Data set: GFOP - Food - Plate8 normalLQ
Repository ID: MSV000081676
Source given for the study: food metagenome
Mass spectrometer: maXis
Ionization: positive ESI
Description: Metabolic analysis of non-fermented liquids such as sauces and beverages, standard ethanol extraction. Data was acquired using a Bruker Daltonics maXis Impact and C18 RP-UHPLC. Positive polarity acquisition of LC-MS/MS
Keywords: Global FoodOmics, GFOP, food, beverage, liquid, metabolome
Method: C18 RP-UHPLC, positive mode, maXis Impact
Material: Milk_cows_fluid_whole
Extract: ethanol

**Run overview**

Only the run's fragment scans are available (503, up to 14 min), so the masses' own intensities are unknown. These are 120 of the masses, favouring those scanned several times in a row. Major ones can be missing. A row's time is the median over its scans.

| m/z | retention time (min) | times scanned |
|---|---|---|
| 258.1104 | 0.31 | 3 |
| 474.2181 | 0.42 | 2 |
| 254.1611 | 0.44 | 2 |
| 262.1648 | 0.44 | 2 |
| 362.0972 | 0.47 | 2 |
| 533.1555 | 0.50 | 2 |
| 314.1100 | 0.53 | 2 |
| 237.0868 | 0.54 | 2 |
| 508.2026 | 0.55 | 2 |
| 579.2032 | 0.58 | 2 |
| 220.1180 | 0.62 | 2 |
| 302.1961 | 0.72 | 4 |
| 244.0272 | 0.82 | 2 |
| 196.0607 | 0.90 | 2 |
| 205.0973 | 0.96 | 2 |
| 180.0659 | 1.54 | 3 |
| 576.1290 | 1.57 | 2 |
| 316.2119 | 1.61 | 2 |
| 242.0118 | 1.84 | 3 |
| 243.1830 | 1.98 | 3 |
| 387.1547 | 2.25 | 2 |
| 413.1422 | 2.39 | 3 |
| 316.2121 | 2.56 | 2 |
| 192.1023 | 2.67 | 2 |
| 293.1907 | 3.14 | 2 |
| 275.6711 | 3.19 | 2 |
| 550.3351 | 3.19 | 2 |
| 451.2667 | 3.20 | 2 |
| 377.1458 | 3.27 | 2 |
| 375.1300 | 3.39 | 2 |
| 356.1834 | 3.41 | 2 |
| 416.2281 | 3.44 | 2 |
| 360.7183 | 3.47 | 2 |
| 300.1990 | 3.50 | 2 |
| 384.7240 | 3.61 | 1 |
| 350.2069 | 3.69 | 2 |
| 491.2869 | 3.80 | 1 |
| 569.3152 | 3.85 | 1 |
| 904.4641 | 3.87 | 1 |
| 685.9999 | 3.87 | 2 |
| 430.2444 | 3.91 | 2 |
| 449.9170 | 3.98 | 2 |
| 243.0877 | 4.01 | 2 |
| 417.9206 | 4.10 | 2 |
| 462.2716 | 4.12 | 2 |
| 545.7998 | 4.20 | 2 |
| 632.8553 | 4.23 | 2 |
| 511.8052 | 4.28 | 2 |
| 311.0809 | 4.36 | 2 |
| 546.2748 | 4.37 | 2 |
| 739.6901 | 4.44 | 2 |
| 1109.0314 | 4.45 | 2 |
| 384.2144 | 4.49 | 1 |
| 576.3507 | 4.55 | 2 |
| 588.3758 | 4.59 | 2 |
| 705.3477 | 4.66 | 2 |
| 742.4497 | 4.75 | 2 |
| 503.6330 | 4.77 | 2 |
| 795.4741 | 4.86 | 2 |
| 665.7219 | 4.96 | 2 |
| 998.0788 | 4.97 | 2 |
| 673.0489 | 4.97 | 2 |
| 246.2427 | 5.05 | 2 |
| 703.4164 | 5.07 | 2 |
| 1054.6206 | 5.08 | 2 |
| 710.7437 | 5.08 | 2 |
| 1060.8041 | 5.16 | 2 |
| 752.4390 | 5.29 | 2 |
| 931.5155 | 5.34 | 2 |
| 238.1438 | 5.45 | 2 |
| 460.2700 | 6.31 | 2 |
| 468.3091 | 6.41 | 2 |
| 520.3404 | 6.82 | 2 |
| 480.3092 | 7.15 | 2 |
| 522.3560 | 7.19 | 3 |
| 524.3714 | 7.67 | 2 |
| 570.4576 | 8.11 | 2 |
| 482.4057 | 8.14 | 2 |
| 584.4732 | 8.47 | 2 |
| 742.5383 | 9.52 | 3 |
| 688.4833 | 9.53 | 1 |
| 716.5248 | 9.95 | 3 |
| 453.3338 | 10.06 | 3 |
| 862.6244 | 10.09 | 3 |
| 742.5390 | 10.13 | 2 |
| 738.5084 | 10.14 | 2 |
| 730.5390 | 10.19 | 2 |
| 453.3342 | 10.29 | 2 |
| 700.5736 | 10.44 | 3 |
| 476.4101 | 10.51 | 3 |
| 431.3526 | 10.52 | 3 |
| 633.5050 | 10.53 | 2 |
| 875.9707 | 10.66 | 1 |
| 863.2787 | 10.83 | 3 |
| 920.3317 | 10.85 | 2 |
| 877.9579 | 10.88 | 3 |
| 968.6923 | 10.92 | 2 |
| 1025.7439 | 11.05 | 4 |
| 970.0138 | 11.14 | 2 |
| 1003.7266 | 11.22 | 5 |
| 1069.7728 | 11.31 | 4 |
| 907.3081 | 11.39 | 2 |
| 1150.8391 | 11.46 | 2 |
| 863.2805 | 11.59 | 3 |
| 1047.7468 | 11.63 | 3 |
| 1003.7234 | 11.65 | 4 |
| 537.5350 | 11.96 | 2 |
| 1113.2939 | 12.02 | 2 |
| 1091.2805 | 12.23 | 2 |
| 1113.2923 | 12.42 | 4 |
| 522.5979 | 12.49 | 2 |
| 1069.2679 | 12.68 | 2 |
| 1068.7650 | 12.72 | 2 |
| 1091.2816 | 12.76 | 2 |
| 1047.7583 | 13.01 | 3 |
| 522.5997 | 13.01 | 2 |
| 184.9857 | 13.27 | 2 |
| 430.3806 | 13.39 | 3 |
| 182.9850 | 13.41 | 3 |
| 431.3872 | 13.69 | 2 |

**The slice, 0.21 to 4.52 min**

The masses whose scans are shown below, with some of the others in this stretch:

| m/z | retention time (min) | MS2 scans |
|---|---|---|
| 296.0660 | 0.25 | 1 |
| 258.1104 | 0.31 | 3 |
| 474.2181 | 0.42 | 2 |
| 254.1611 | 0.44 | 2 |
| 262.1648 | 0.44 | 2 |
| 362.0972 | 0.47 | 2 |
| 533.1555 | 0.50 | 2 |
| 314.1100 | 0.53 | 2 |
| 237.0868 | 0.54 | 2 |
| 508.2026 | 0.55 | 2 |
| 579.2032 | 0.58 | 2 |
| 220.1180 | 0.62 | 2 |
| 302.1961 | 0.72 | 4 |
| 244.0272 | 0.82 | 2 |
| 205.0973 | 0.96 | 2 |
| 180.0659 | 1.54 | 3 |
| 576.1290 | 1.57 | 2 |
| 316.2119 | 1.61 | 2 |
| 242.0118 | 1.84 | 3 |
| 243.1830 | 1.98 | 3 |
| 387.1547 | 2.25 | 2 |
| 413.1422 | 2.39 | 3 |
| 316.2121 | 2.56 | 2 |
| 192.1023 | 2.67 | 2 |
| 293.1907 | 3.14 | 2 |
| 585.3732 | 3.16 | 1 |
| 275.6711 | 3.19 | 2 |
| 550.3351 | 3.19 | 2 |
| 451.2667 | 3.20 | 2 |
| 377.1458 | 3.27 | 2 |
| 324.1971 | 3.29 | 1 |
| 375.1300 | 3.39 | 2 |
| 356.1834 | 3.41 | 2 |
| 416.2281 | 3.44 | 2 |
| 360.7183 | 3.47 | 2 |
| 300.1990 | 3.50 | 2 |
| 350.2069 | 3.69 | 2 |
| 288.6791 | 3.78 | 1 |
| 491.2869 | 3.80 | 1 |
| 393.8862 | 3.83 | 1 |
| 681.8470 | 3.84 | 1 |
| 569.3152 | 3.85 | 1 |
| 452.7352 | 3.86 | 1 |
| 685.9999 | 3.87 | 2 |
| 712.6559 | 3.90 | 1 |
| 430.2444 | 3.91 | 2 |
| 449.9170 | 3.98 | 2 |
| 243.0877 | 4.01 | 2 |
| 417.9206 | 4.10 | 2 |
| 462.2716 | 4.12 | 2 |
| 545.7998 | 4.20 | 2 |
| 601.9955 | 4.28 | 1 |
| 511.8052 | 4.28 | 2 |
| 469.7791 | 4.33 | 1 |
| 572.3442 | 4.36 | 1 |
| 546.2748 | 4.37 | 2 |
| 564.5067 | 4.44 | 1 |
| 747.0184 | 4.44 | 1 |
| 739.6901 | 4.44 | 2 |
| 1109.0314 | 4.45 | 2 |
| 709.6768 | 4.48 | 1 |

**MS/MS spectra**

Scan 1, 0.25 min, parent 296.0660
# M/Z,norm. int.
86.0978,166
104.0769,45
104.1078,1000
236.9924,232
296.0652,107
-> [M+K]+ of C8H20NO6P, probably Glycero-3-phosphocholine, C[N+](C)(C)CCOP(=O)([O-])OCC(O)CO. Likely class: Glycerophospholipids.
Peak assignments:
  296.0652 precursor
  236.9924 C5H11KO6P+ (piece *CCOP(=O)([O-])OCC(O)CO)
  104.1078 C5H14NO+ choline
Structure candidates for C8H20NO6P [M+K]+, most likely first:
  87% Glycero-3-phosphocholine, C[N+](C)(C)CCOP(=O)([O-])OCC(O)CO
  13% something else

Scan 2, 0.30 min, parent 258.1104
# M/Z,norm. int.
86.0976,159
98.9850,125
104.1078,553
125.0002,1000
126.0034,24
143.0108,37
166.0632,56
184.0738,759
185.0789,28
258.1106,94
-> Appears at about the same time as scan 1, and together they fit one molecule, C8H20NO6P, as [M+K]+ there and [M+H]+ here. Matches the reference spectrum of Glycero-3-phosphocholine. Formula C8H20NO6P, ion [M+H]+, structure C[N+](C)(C)CCOP(=O)([O-])OCC(O)CO. Class: Lipids and lipid-like molecules > Glycerophospholipids.
Peak assignments:
  258.1106 precursor
  184.0738 C5H15NO4P+ phosphocholine head group
  166.0632 C5H13NO3P+ (piece *P(=O)([O-])OCC[N+](C)(C)C)
  125.0002 C2H6O4P+ loss of C6H15NO2
  104.1078 C5H14NO+ choline
  98.9850 H4O4P+ loss of C8H17NO2
  86.0976 C5H12N+ loss of C3H9O6P

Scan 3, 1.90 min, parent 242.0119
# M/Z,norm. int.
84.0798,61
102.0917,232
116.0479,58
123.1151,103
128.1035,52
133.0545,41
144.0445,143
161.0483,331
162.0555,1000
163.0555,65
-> Tentative composition C9H8NO5S+. This spectrum alone may not be enough to confirm it.
Peak assignments:
  162.0555 C9H8NO2+ loss of SO3
  161.0483 C9H7NO2+•
  144.0445 C9H6NO+ loss of H2O4S

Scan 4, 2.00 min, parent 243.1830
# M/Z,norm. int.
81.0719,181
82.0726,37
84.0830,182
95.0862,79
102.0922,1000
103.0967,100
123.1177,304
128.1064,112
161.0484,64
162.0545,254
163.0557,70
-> Small ions: 123.1177 C9H15+, 95.0862 C7H11+. Formula: undetermined. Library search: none.

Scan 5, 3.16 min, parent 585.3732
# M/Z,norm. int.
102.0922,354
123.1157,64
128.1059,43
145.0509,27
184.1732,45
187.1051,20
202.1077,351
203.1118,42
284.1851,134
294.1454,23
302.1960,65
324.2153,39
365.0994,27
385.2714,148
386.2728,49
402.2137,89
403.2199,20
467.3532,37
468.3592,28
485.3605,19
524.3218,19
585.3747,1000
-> Likely formula C30H52N2O9 ([M+H]+, ion C30H53N2O9+).
Peak assignments:
  585.3747 precursor
  524.3218 C28H46NO8+ loss of C2H7NO
  485.3605 C26H49N2O6+ loss of C4H4O3
  402.2137 C19H32NO8+ loss of C11H21NO
  385.2714 C20H37N2O5+
  302.1960 C15H28NO5+
  202.1077 C9H16NO4+
  145.0509 C6H9O4+
  102.0922 C5H12NO+

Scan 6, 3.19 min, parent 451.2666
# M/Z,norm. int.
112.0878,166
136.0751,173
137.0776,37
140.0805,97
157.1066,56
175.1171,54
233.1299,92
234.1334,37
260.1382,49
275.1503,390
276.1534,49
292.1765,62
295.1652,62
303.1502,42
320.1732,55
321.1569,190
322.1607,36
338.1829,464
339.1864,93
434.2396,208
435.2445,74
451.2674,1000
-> [M+H]+ of C21H34N6O5; a weak lead is Arg-Tyr-Ile, CCC(C)C(NC(=O)C(Cc1ccc(O)cc1)NC(=O)C(N)CCCN=C(N)N)C(=O)O or something close to it. Likely class: Polypeptides.
Peak assignments:
  451.2674 precursor
  434.2396 C21H32N5O5+ loss of NH3
  338.1829 C15H24N5O4+ loss of C6H11NO
  321.1569 C15H21N4O4+ loss of C6H14N2O
  320.1732 C15H22N5O3+ loss of C6H13NO2
  295.1652 C15H23N2O4+ loss of C6H12N4O
  292.1765 C14H22N5O2+ loss of C7H13NO3
  275.1503 C14H19N4O2+ loss of C7H16N2O3
  233.1299 C13H17N2O2+
  136.0751 C8H10NO+
  112.0878 C5H10N3+
Structure candidates for C21H34N6O5 [M+H]+, most likely first:
  5% Arg-Tyr-Ile, CCC(C)C(NC(=O)C(Cc1ccc(O)cc1)NC(=O)C(N)CCCN=C(N)N)C(=O)O
  5% Arg-Tyr-Leu, CC(C)CC(NC(=O)C(Cc1ccc(O)cc1)NC(=O)C(N)CCCN=C(N)N)C(=O)O
  90% something else

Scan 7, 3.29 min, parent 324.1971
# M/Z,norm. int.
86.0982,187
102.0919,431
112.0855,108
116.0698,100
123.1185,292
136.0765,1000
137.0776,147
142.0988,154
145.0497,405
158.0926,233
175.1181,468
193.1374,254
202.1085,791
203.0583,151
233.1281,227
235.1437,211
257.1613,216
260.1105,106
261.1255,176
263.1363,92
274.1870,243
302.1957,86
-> Small ions: 136.0765 C8H10NO+, 102.0919 C5H12NO+. Formula: undetermined. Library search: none.

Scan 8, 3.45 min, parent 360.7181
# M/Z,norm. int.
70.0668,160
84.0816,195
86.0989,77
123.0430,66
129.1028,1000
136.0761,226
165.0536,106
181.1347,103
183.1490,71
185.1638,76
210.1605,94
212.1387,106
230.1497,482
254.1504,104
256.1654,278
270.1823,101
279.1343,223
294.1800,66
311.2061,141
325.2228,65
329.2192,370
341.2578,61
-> Small ions: 136.0761 C8H10NO+, 129.1028 C6H13N2O+. Formula: undetermined. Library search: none.

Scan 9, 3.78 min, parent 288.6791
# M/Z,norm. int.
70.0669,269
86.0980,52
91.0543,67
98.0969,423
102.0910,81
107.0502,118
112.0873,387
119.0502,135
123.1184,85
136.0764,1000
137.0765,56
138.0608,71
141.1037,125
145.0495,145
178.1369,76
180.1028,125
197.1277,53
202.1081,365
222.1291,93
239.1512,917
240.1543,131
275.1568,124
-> Formula: undetermined. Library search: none.

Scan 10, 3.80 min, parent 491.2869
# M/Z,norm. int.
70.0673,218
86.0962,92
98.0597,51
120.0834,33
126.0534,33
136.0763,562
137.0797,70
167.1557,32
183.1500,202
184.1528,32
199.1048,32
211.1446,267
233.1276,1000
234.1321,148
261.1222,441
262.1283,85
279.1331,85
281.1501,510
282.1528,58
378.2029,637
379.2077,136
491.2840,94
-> Likely formula C25H38N4O6 ([M+H]+, ion C25H39N4O6+). Likely class: Polypeptides.
Peak assignments:
  491.2840 precursor
  378.2029 C19H28N3O5+ loss of C6H11NO
  281.1501 C14H21N2O4+
  211.1446 C11H19N2O2+
  183.1500 C10H19N2O+
  136.0763 C8H10NO+
  98.0597 C5H8NO+
  86.0962 C5H12N+
Structure candidates for C25H38N4O6 [M+H]+, most likely first:
  11% CCC(C)C(N)C(=O)N1CCCC1C(=O)NC(Cc1ccc(O)cc1)C(=O)NC(C(=O)O)C(C)C (in silico)
  8% CC(C)CC(N)C(=O)N1CCCC1C(=O)NC(Cc1ccc(O)cc1)C(=O)NC(C(=O)O)C(C)C (in silico)
  81% something else

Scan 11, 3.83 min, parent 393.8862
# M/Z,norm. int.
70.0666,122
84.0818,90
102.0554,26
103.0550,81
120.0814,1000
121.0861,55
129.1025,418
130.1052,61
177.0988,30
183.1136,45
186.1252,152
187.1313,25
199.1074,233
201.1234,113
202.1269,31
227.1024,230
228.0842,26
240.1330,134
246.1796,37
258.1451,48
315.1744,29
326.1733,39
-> Small ions: 129.1025 C6H13N2O+, 120.0814 C8H10N+, 103.0550 C8H7+. Formula: undetermined. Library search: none.

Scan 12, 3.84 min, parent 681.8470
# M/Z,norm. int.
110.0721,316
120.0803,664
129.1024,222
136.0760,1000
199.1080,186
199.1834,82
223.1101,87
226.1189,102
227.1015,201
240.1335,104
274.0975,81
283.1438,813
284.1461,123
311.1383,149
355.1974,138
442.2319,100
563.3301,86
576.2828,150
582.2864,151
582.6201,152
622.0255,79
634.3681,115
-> Small ions: 136.0760 C8H10NO+, 129.1024 C6H13N2O+. Formula: undetermined. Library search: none.

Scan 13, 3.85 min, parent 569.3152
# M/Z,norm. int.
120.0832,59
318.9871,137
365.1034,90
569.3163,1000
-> Ion formula C24H50NaO13+; adduct and structure open. Another ion of the same compound would help confirm this.

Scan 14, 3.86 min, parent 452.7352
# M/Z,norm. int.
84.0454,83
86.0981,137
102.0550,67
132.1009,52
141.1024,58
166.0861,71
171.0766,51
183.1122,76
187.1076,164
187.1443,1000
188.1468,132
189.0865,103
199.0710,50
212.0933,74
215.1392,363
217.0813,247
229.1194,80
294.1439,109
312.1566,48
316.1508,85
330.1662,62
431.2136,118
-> Small ions: 171.0766 C7H11N2O3+, 141.1024 C7H13N2O+, 102.0550 C4H8NO2+. Formula: undetermined. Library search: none.

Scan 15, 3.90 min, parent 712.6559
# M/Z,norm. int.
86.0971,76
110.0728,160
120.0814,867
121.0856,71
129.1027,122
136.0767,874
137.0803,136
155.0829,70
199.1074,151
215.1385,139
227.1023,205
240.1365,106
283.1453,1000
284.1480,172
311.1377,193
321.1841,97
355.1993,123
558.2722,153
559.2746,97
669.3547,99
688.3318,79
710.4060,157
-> Small ions: 129.1027 C6H13N2O+, 120.0814 C8H10N+, 86.0971 C5H12N+. Formula: undetermined. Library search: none.

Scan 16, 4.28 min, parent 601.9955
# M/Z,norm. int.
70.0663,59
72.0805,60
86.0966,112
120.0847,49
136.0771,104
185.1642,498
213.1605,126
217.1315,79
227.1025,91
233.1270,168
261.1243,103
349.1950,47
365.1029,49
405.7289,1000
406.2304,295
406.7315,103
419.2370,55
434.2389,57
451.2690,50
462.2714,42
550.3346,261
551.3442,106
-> Small ions: 86.0966 C5H12N+, 72.0805 C4H10N+. Formula: undetermined. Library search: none.

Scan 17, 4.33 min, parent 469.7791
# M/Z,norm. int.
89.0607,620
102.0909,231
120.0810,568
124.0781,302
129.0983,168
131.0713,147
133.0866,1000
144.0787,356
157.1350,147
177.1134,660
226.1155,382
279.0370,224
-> Small ions: 133.0866 C6H13O3+, 120.0810 C8H10N+. Formula: undetermined. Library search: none.

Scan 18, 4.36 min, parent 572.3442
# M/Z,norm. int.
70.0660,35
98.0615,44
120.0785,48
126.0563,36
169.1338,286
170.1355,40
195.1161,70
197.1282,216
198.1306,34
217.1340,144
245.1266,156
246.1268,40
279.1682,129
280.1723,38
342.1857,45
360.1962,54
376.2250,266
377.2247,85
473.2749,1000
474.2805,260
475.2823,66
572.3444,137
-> Ion formula C30H46N5O6+; adduct and structure open.

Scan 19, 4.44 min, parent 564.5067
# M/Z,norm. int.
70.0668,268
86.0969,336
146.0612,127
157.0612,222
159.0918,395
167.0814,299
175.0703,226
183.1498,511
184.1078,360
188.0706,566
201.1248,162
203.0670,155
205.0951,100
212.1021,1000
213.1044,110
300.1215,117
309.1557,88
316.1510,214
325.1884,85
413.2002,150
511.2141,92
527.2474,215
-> Small ions: 159.0918 C10H11N2+, 157.0612 C6H9N2O3+, 86.0969 C5H12N+. Formula: undetermined. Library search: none.

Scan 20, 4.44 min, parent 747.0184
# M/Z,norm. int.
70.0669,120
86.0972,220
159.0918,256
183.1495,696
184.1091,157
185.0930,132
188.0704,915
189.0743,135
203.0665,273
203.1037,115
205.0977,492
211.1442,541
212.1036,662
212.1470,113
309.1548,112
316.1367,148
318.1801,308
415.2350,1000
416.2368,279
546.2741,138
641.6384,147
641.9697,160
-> Small ions: 159.0918 C10H11N2+, 86.0972 C5H12N+. Formula: undetermined. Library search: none.

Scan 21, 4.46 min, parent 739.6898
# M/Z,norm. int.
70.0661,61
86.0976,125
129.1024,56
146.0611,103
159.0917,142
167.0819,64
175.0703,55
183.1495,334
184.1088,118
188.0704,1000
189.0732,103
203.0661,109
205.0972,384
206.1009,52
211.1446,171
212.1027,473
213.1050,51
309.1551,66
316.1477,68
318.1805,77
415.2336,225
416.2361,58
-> Small ions: 167.0819 C8H11N2O2+, 159.0917 C10H11N2+, 129.1024 C6H13N2O+. Formula: undetermined. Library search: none.

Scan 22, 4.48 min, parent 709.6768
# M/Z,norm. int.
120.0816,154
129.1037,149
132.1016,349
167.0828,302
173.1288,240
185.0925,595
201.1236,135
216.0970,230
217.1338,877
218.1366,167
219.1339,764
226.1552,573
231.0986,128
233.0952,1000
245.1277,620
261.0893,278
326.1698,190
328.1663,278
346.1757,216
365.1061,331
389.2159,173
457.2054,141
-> Small ions: 173.1288 C8H17N2O2+, 120.0816 C8H10N+. Formula: undetermined. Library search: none.

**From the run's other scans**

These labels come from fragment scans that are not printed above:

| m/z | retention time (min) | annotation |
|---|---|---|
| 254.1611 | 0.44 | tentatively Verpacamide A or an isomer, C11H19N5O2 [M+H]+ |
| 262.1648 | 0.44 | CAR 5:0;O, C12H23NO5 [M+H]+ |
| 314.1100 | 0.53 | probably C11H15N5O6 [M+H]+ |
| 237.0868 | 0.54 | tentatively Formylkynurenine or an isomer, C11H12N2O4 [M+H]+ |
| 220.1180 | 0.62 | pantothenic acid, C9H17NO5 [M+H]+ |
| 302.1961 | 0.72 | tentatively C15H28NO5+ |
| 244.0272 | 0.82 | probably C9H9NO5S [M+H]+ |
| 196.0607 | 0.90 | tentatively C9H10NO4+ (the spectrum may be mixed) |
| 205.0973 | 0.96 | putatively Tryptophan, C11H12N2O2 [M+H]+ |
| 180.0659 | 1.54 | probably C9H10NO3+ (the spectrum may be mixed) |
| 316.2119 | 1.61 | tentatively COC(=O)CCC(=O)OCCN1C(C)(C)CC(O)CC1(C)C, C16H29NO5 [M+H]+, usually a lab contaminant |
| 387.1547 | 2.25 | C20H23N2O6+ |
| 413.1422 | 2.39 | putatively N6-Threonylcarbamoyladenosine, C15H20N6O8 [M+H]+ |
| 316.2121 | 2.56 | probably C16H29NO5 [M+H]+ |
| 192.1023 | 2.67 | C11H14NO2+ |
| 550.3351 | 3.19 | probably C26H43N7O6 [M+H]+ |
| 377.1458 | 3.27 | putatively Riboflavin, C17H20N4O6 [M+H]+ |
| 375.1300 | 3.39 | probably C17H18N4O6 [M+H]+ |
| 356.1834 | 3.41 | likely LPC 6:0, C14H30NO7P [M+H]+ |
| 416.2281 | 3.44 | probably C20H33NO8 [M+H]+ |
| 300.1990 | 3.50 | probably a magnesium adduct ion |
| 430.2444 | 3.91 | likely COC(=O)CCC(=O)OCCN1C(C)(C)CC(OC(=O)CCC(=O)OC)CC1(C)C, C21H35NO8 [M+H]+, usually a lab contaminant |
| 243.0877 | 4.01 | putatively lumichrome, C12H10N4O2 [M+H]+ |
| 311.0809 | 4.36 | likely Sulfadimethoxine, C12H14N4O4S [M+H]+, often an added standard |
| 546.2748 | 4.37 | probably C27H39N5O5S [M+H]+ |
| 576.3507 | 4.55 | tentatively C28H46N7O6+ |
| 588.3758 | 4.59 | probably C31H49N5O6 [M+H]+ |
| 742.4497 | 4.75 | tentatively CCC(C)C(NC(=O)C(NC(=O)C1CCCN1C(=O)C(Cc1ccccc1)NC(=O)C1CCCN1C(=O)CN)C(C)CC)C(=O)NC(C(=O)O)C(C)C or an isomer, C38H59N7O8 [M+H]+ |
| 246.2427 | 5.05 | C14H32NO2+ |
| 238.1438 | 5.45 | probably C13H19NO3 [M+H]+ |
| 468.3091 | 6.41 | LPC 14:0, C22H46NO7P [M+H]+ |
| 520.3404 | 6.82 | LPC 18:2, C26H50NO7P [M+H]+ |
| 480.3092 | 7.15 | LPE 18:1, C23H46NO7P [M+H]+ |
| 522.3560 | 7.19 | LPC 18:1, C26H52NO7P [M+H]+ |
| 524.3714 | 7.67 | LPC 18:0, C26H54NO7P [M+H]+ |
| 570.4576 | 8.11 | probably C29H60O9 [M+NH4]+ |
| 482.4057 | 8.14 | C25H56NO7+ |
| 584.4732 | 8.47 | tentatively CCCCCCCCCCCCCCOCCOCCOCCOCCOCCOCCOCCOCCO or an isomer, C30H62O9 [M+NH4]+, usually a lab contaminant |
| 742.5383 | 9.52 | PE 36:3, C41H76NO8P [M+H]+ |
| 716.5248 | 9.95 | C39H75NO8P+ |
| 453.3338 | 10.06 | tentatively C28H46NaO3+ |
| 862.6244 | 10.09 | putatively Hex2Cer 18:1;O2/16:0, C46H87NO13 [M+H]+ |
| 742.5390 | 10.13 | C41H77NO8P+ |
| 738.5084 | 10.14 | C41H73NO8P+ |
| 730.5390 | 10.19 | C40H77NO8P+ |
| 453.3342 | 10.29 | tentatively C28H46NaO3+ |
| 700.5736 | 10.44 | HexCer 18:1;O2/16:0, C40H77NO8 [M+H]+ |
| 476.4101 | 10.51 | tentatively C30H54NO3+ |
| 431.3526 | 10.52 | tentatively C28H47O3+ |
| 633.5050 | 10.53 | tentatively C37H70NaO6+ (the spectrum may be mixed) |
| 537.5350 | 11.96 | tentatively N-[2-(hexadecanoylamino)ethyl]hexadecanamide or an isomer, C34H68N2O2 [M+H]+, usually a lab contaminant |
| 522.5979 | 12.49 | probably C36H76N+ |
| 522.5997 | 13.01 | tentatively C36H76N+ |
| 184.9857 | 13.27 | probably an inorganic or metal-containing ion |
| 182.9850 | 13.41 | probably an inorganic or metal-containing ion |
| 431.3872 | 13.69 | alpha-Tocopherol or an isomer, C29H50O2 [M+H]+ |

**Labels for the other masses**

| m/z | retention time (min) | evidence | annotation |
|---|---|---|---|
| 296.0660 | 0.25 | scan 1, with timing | probably [M+K]+ of the molecule that gives 258.1104 (putatively Glycero-3-phosphocholine) |
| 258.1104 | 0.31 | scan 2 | putatively Glycero-3-phosphocholine, C8H20NO6P [M+H]+ |
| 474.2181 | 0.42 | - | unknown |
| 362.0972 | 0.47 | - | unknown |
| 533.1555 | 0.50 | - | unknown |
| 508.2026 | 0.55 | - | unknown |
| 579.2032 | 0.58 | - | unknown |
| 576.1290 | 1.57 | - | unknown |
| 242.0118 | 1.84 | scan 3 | tentatively C9H8NO5S+ |
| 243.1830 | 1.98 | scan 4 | unknown |
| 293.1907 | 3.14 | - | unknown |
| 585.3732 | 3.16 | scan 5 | probably C30H52N2O9 [M+H]+ |
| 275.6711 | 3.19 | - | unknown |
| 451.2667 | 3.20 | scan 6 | tentatively Arg-Tyr-Ile or an isomer, C21H34N6O5 [M+H]+ |
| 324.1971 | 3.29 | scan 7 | unknown |
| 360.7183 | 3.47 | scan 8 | unknown |
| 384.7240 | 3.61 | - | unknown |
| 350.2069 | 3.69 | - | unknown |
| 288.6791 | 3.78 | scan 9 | unknown |
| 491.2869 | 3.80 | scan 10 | probably C25H38N4O6 [M+H]+ |
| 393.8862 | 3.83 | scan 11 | unknown |
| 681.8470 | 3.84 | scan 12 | unknown |
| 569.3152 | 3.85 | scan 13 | probably C24H50NaO13+ |
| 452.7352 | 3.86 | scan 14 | unknown |
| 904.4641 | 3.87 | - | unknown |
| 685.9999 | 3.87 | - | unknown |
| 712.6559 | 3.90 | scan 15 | unknown |
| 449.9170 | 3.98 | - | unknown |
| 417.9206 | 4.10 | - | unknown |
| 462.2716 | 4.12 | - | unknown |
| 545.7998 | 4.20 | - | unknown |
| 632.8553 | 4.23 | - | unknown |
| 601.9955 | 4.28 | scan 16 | unknown |
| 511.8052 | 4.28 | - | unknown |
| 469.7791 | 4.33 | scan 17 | unknown |
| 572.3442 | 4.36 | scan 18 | probably C30H46N5O6+ |
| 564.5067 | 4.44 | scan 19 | unknown |
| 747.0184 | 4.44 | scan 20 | unknown |
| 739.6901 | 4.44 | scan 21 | unknown |
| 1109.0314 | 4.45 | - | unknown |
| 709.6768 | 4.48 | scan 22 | unknown |
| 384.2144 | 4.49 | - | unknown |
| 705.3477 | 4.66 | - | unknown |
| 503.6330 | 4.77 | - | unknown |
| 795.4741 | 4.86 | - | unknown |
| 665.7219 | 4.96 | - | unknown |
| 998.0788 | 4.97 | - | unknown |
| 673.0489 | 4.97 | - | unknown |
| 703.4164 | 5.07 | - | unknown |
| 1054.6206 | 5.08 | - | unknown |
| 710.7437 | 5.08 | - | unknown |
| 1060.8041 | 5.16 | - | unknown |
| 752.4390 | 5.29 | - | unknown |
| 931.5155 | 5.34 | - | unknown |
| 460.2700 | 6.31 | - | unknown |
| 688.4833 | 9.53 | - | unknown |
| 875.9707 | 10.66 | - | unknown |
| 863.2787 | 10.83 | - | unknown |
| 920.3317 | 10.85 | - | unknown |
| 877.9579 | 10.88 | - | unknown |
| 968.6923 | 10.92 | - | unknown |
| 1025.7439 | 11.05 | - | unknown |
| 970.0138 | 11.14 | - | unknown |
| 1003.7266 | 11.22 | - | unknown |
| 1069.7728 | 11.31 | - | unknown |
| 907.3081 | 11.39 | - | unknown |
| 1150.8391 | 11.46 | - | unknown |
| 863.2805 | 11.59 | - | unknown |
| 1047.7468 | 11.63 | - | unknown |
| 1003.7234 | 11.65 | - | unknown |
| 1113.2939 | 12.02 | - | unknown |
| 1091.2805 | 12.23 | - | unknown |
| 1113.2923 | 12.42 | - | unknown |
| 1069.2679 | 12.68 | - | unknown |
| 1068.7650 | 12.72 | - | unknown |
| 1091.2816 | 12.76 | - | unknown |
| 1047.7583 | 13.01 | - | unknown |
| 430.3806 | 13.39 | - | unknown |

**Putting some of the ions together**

- At 0.31 min, 2 masses probably come from one molecule, putatively Glycero-3-phosphocholine (C8H20NO6P): 258.1104 [M+H]+ and 296.0660 [M+K]+.